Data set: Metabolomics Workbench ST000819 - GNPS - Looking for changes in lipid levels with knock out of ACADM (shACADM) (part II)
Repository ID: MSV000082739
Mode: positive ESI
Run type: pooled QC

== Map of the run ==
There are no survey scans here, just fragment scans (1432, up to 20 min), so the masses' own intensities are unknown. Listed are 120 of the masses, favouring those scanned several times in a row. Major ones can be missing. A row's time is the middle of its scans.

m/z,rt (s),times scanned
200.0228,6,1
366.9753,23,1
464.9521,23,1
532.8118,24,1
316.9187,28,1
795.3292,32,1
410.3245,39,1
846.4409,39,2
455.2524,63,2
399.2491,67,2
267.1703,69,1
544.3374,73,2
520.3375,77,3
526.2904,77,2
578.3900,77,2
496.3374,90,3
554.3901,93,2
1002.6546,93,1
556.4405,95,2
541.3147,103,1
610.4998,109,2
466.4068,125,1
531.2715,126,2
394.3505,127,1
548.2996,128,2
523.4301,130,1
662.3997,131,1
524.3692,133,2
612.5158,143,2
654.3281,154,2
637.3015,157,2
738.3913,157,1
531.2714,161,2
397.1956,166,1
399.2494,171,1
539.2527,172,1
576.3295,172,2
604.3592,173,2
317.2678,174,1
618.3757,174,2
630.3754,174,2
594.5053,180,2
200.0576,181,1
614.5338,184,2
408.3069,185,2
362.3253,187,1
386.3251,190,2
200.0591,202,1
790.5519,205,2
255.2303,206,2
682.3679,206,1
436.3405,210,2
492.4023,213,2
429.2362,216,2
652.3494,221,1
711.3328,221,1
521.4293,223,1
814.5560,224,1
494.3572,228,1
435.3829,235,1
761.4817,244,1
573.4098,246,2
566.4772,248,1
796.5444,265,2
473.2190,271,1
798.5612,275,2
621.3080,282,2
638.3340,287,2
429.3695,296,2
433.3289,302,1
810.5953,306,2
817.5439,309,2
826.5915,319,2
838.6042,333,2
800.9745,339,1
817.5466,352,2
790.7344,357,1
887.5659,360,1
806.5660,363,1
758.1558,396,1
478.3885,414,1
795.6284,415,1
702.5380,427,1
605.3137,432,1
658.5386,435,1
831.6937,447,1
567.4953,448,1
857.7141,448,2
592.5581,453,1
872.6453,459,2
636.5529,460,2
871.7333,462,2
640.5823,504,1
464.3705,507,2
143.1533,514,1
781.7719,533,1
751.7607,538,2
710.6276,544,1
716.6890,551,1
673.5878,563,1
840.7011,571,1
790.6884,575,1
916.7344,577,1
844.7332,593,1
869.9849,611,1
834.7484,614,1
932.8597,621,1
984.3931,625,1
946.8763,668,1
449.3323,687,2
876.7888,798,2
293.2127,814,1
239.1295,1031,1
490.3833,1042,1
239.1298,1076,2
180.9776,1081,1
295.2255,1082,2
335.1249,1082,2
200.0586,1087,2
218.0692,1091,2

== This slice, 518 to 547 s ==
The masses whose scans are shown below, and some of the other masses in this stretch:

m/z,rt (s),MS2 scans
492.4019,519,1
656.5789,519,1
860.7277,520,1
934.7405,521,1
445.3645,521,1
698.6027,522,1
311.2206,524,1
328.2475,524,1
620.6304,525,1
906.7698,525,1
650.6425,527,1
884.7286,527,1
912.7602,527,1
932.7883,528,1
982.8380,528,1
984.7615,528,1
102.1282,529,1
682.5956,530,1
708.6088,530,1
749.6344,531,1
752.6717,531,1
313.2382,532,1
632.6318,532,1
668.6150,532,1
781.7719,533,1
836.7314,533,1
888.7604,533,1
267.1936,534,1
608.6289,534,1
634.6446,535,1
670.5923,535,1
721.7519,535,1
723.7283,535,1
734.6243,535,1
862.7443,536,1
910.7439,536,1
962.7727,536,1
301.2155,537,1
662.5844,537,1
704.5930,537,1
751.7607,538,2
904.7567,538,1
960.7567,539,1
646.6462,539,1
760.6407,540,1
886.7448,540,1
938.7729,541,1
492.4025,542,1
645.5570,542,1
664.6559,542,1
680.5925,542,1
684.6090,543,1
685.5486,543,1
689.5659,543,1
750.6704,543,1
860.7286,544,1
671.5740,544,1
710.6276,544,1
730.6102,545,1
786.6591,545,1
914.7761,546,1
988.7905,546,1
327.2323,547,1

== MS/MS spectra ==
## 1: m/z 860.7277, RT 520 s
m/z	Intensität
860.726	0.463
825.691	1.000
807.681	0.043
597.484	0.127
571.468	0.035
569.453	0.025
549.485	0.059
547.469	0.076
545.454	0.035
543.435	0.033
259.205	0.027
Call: C53H98NO7+; most likely C53H94O7 as [M+NH4]+. No structure assigned.
Peak assignments:
- 547.469: C35H63O4+
- 549.485: C35H65O4+
- 807.681: C53H91O5+ (loss of 2 H2O + NH3)
- 825.691: C53H93O6+ (loss of H2O + NH3)
- 860.726: precursor

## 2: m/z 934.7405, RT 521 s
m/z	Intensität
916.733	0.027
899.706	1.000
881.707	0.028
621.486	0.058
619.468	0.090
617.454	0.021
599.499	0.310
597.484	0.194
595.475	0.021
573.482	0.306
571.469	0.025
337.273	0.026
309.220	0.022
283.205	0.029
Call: Ion formula probably C57H101NNaO7+. This ion alone may not settle the call.
Peak assignments:
- 573.482: C35H66NaO4+
- 619.468: C39H64NaO4+

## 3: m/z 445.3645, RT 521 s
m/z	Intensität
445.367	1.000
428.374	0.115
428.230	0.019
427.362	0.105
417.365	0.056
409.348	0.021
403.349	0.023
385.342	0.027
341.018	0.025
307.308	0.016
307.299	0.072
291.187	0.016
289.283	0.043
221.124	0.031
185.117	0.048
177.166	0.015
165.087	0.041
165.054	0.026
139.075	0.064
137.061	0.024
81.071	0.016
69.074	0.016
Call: Ion formula probably C29H49O3+.

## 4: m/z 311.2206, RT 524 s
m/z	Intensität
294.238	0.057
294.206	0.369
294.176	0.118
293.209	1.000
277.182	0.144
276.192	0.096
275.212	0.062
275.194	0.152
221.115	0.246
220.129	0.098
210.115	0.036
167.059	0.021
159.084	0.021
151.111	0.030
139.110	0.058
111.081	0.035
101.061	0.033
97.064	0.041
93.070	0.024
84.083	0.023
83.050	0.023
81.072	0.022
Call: C18H31O4+; most likely C18H30O4 as [M+H]+. No structure assigned.

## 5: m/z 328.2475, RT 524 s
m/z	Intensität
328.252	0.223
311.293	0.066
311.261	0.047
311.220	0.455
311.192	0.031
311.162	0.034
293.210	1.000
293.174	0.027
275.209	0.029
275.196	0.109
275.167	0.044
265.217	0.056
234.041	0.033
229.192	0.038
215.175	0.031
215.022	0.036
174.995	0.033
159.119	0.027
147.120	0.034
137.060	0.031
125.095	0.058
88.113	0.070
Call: Comes out with scan 4, and together they fit one molecule, C18H30O4, as [M+H]+ there and [M+NH4]+ here. So this ion is probably C18H34NO4+.
Peak assignments:
- 125.095: C8H13O+
- 265.217: C17H29O2+ (loss of CH5NO2)
- 293.210: C18H29O3+ (loss of H2O + NH3)
- 311.220: C18H31O4+ (loss of NH3)
- 328.252: precursor

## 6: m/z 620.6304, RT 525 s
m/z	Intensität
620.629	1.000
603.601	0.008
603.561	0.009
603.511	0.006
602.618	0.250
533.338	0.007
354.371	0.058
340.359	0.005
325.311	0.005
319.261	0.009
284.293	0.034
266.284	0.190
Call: The ion is C41H82NO2+.
Peak assignments:
- 266.284: C18H36N+
- 284.293: C18H38NO+
- 354.371: C23H48NO+
- 620.629: precursor
Possible structures for C41H81NO2 [M+H]+ (probability):
- CCCCCCCCCCCCCC=CC(O)C(C)NC(=O)CCCCCCCCCCCCCCCCCCCCCC (in silico), p=0.21
- something else, p=0.79

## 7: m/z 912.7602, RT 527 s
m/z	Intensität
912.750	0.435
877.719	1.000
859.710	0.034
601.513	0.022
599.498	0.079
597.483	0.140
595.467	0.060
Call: The ion is C57H102NO7+.

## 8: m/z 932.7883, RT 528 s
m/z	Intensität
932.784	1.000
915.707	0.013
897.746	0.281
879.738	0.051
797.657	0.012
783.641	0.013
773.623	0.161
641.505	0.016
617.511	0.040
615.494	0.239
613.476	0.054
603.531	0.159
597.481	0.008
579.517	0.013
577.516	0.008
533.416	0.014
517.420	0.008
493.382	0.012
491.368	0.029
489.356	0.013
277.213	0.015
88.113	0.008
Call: The ion is C57H106NO8+.
Peak assignments:
- 489.356: C30H49O5+
- 491.368: C37H47+
- 493.382: C37H49+
- 533.416: C33H57O5+
- 603.531: C39H71O4+
- 615.494: C39H67O5+
- 617.511: C39H69O5+
- 773.623: C48H85O7+ (loss of C9H21NO)
- 879.738: C57H99O6+ (loss of 2 H2O + NH3)
- 932.784: precursor

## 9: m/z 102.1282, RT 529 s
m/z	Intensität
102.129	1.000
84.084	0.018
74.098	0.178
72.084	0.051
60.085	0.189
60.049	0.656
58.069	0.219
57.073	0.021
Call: Ion formula probably C6H16N+. Some main peaks are unassigned, so the spectrum may be mixed.

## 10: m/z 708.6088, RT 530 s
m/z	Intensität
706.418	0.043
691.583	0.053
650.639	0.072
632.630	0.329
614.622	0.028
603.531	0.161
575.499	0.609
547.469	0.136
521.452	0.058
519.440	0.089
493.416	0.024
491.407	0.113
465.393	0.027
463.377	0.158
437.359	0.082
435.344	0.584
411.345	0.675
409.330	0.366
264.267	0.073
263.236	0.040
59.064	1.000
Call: The ion is C43H82NO6+.
Peak assignments:
- 263.236: C18H31O+
- 264.267: C18H34N+
- 409.330: C25H45O4+
- 411.345: C25H47O4+
- 435.344: C27H47O4+
- 437.359: C27H49O4+
- 463.377: C29H51O4+
- 491.407: C31H55O4+
- 519.440: C33H59O4+ (loss of C10H23NO2)
- 521.452: C33H61O4+ (loss of C10H21NO2)
- 547.469: C35H63O4+ (loss of C8H19NO2)
- 575.499: C37H67O4+ (loss of C6H15NO2)
- 603.531: C39H71O4+ (loss of C4H11NO2)
- 691.583: C43H79O6+ (loss of NH3)

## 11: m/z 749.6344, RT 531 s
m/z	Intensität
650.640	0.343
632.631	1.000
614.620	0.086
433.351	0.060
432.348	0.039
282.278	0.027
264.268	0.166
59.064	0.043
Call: Ion formula probably C45H85N2O6+. This ion alone may not settle the call.
Peak assignments:
- 264.268: C18H34N+
- 433.351: C24H49O6+
- 614.620: C42H80NO+ (loss of C3H5NO5)
- 632.631: C42H82NO2+ (loss of C3H3NO4)
- 650.640: C42H84NO3+ (loss of C3HNO3)

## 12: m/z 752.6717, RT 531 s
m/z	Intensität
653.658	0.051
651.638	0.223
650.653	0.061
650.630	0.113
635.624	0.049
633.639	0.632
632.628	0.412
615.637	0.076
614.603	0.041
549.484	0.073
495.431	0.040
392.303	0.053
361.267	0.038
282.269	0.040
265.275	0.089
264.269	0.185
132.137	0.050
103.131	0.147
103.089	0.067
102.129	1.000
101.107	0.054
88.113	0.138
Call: Low-mass fragments fit 102.129 C6H16N+, 101.107 C5H13N2+.

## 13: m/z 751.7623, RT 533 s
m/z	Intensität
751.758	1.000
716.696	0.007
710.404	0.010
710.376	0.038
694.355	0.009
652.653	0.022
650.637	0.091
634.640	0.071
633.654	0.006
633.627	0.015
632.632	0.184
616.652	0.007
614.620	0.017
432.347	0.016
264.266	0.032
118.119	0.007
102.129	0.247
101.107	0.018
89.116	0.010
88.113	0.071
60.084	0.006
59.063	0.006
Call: Low-mass fragments fit 102.129 C6H16N+, 101.107 C5H13N2+.

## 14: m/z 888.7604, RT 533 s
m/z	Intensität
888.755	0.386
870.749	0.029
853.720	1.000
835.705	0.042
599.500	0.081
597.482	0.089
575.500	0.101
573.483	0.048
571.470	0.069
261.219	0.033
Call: The ion is C55H102NO7+.

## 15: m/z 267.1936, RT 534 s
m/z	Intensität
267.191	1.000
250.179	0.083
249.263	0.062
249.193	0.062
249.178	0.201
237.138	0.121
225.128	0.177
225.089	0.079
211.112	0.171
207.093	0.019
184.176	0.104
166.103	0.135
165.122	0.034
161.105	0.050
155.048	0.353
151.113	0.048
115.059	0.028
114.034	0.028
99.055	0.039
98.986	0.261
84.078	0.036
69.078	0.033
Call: Not annotated.

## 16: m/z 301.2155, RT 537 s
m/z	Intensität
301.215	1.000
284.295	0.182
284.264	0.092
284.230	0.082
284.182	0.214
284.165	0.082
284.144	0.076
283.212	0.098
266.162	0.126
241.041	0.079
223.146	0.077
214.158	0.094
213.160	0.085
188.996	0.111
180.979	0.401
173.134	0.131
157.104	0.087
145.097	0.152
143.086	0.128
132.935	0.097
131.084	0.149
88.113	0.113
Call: Ion formula probably C20H29O2+.

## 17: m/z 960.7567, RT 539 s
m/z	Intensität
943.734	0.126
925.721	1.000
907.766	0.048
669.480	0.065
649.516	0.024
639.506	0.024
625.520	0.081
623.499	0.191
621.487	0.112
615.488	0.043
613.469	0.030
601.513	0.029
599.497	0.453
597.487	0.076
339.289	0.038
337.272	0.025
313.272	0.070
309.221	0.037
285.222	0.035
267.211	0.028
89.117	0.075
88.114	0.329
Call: Neutral losses: NH3 to 943.734, H2O + NH3 to 925.721.

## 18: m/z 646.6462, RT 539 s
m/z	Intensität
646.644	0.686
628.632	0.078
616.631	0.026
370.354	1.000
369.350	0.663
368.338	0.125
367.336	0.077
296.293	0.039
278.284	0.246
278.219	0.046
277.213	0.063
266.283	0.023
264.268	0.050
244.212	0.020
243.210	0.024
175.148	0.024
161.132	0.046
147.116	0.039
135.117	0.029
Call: Ion formula probably C43H84NO2+. Some main peaks are unassigned, so the spectrum may be mixed.

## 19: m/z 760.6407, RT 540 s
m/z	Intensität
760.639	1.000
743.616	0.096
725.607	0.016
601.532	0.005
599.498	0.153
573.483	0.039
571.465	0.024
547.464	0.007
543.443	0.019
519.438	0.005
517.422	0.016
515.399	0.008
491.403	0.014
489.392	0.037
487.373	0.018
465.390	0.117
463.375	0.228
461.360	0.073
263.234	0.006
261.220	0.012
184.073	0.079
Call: Level 3: TG 44:4 | C47H82O6 | [M+NH4]+. Sum composition; the individual chains are not resolved.
Peak assignments:
- 261.220: C18H29O+
- 461.360: C29H49O4+
- 463.375: C29H51O4+
- 465.390: C29H53O4+
- 489.392: C31H53O4+
- 517.422: C33H57O4+
- 543.443: C35H59O4+
- 573.483: C37H65O4+ (loss of C10H21NO2)
- 725.607: C47H81O5+ (loss of H2O + NH3)
- 743.616: C47H83O6+ (loss of NH3)
- 760.639: precursor

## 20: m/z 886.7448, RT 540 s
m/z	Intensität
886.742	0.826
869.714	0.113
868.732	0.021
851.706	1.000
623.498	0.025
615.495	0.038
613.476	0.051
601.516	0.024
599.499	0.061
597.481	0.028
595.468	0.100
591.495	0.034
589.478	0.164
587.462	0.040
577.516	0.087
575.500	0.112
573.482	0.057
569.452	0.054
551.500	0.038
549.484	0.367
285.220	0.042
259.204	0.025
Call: Ion formula probably C55H100NO7+.
Peak assignments:
- 285.220: C20H29O+
- 549.484: C35H65O4+
- 569.452: C37H61O4+
- 575.500: C37H67O4+
- 577.516: C37H69O4+
- 589.478: C37H65O5+
- 599.499: C39H67O4+
- 851.706: C55H95O6+ (loss of H2O + NH3)
- 886.742: precursor

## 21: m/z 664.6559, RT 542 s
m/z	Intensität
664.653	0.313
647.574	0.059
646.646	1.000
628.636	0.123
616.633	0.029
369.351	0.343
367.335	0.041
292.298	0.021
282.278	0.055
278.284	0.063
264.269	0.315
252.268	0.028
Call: Level 3: Cer 18:1;O2/25:0 | C43H85NO3 | [M+H]+. Double-bond positions are not determined.
Peak assignments:
- 264.269: C18H34N+
- 278.284: C19H36N+
- 282.278: C18H36NO+
- 628.636: C43H82NO+ (loss of 2 H2O)
- 646.646: C43H84NO2+ (loss of H2O)
- 664.653: precursor

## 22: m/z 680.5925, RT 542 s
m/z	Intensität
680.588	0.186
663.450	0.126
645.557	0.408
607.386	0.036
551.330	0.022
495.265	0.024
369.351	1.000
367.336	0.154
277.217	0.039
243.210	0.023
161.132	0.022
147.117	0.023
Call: C45H78NO3+; most likely C45H74O3 as [M+NH4]+. No structure assigned.
Peak assignments:
- 367.336: C27H43+
- 369.351: C27H45+
- 645.557: C45H73O2+ (loss of H2O + NH3)

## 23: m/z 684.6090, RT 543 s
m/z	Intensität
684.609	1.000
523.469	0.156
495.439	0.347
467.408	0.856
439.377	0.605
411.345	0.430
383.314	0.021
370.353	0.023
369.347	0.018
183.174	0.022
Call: triacylglycerol; TG 38:0; C41H78O6; [M+NH4]+.
Peak assignments:
- 411.345: C25H47O4+
- 439.377: C27H51O4+
- 467.408: C29H55O4+
- 495.439: C31H59O4+ (loss of C10H23NO2)
- 523.469: C33H63O4+ (loss of C8H19NO2)
- 684.609: precursor

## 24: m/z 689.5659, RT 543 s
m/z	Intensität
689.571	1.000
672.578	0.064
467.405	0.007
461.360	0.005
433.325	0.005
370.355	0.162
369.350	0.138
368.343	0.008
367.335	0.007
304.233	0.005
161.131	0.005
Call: Elutes with scan 23, and the two masses fit one molecule, C41H78O6, as [M+NH4]+ there and [M+Na]+ here. That would make the ion C41H78NaO6+.
Peak assignments:
- 467.405: C27H56NaO4+
- 689.571: precursor

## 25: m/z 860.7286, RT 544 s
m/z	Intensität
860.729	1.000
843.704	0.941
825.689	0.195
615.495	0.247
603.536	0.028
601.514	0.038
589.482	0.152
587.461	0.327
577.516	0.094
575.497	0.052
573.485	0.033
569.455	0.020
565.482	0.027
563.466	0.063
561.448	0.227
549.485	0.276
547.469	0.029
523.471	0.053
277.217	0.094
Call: Ion formula probably C53H98NO7+.
Peak assignments:
- 277.217: C18H29O2+
- 523.471: C33H63O4+
- 549.485: C35H65O4+
- 561.448: C35H61O5+
- 563.466: C35H63O5+
- 577.516: C37H69O4+
- 589.482: C37H65O5+
- 615.495: C39H67O5+
- 843.704: C53H95O7+ (loss of NH3)
- 860.729: precursor

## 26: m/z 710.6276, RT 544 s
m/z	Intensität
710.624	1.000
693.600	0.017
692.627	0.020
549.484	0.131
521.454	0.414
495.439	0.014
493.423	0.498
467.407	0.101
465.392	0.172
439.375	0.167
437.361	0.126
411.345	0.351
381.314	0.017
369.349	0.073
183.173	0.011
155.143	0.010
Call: Lipid: TG 40:1 (C43H80O6, [M+NH4]+).
Peak assignments:
- 369.349: C27H45+
- 411.345: C25H47O4+
- 437.361: C27H49O4+
- 439.375: C27H51O4+
- 465.392: C29H53O4+
- 467.407: C29H55O4+
- 493.423: C31H57O4+
- 521.454: C33H61O4+ (loss of C10H23NO2)
- 549.484: C35H65O4+ (loss of C8H19NO2)
- 710.624: precursor

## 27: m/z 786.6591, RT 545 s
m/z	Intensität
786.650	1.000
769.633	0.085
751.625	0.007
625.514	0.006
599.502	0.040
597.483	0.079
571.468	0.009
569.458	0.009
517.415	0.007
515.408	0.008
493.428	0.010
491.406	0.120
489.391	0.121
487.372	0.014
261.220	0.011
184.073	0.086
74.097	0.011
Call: triacylglycerol; TG 46:5; C49H84O6; [M+NH4]+.
Peak assignments:
- 74.097: C4H12N+
- 261.220: C18H29O+
- 489.391: C31H53O4+
- 491.406: C31H55O4+
- 515.408: C33H55O4+
- 569.458: C37H61O4+
- 571.468: C37H63O4+
- 599.502: C39H67O4+ (loss of C10H21NO2)
- 625.514: C41H69O4+ (loss of C8H19NO2)
- 751.625: C49H83O5+ (loss of H2O + NH3)
- 769.633: C49H85O6+ (loss of NH3)

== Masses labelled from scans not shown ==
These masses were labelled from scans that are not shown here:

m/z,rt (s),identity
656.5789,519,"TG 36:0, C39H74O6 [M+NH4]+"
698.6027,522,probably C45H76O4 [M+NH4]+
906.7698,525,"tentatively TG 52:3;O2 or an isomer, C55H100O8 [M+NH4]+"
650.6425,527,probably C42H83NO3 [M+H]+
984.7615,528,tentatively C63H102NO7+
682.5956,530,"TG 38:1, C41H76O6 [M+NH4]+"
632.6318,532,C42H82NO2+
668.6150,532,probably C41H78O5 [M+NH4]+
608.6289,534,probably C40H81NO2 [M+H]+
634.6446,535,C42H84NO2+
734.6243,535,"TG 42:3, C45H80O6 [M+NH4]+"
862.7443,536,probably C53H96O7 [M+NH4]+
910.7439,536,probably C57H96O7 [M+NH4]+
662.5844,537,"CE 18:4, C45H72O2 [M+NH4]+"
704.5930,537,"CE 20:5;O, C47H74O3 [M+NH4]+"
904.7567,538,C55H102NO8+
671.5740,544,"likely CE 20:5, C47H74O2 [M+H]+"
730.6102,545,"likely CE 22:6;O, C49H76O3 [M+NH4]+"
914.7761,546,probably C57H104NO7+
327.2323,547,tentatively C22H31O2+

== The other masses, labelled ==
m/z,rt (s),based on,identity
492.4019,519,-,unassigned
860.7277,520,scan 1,probably C53H94O7 [M+NH4]+
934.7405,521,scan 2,tentatively C57H101NNaO7+
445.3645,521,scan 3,tentatively C29H49O3+
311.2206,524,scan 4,probably C18H30O4 [M+H]+
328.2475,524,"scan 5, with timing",probably [M+NH4]+ of the molecule that gives 311.2206 (C18H30O4)
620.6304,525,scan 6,C41H82NO2+
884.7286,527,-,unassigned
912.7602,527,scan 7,probably C57H102NO7+
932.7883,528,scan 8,C57H106NO8+
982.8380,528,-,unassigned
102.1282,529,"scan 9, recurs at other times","tentatively C6H16N+ (the spectrum may be mixed) (perhaps background, or a peak's tail)"
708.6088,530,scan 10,C43H82NO6+
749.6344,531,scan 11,tentatively C45H85N2O6+
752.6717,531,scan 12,unassigned
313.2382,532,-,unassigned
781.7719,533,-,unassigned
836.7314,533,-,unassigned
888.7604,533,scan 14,probably C55H102NO7+
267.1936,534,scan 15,unassigned
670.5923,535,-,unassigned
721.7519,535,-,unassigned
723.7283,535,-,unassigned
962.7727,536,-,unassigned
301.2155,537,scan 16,tentatively C20H29O2+
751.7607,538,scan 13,unassigned
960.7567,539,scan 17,unassigned
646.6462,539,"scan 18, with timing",probably [M+H-H2O]+ of the molecule that gives 664.6559 (Cer 18:1;O2/25:0)
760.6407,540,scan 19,"TG 44:4, C47H82O6 [M+NH4]+"
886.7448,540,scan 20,tentatively C55H100NO7+
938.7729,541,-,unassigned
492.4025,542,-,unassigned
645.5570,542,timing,probably [M+H]+ of the molecule that gives 662.5844 (CE 18:4)
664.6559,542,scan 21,"Cer 18:1;O2/25:0, C43H85NO3 [M+H]+"
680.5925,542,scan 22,probably C45H74O3 [M+NH4]+
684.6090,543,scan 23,"TG 38:0, C41H78O6 [M+NH4]+"
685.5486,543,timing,probably [M+Na]+ of the molecule that gives 680.5925 (C45H74O3)
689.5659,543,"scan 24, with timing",probably [M+Na]+ of the molecule that gives 684.6090 (TG 38:0)
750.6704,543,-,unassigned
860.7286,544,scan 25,tentatively C53H98NO7+
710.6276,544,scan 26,"TG 40:1, C43H80O6 [M+NH4]+"
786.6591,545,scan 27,"TG 46:5, C49H84O6 [M+NH4]+"
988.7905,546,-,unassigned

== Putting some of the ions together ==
- At 524 s, 2 masses probably come from one molecule, C18H30O4: 311.2206 [M+H]+ and 328.2475 [M+NH4]+.
- At 537 s, 2 masses probably come from one molecule, CE 18:4 (C45H72O2): 662.5844 [M+NH4]+ and 645.5570 [M+H]+.
- At 542 s, 2 masses probably come from one molecule, Cer 18:1;O2/25:0 (C43H85NO3): 664.6559 [M+H]+ and 646.6462 [M+H-H2O]+.
- At 542 s, 2 masses probably come from one molecule, C45H74O3: 680.5925 [M+NH4]+ and 685.5486 [M+Na]+.
- At 543 s, 2 masses probably come from one molecule, TG 38:0 (C41H78O6): 684.6090 [M+NH4]+ and 689.5659 [M+Na]+.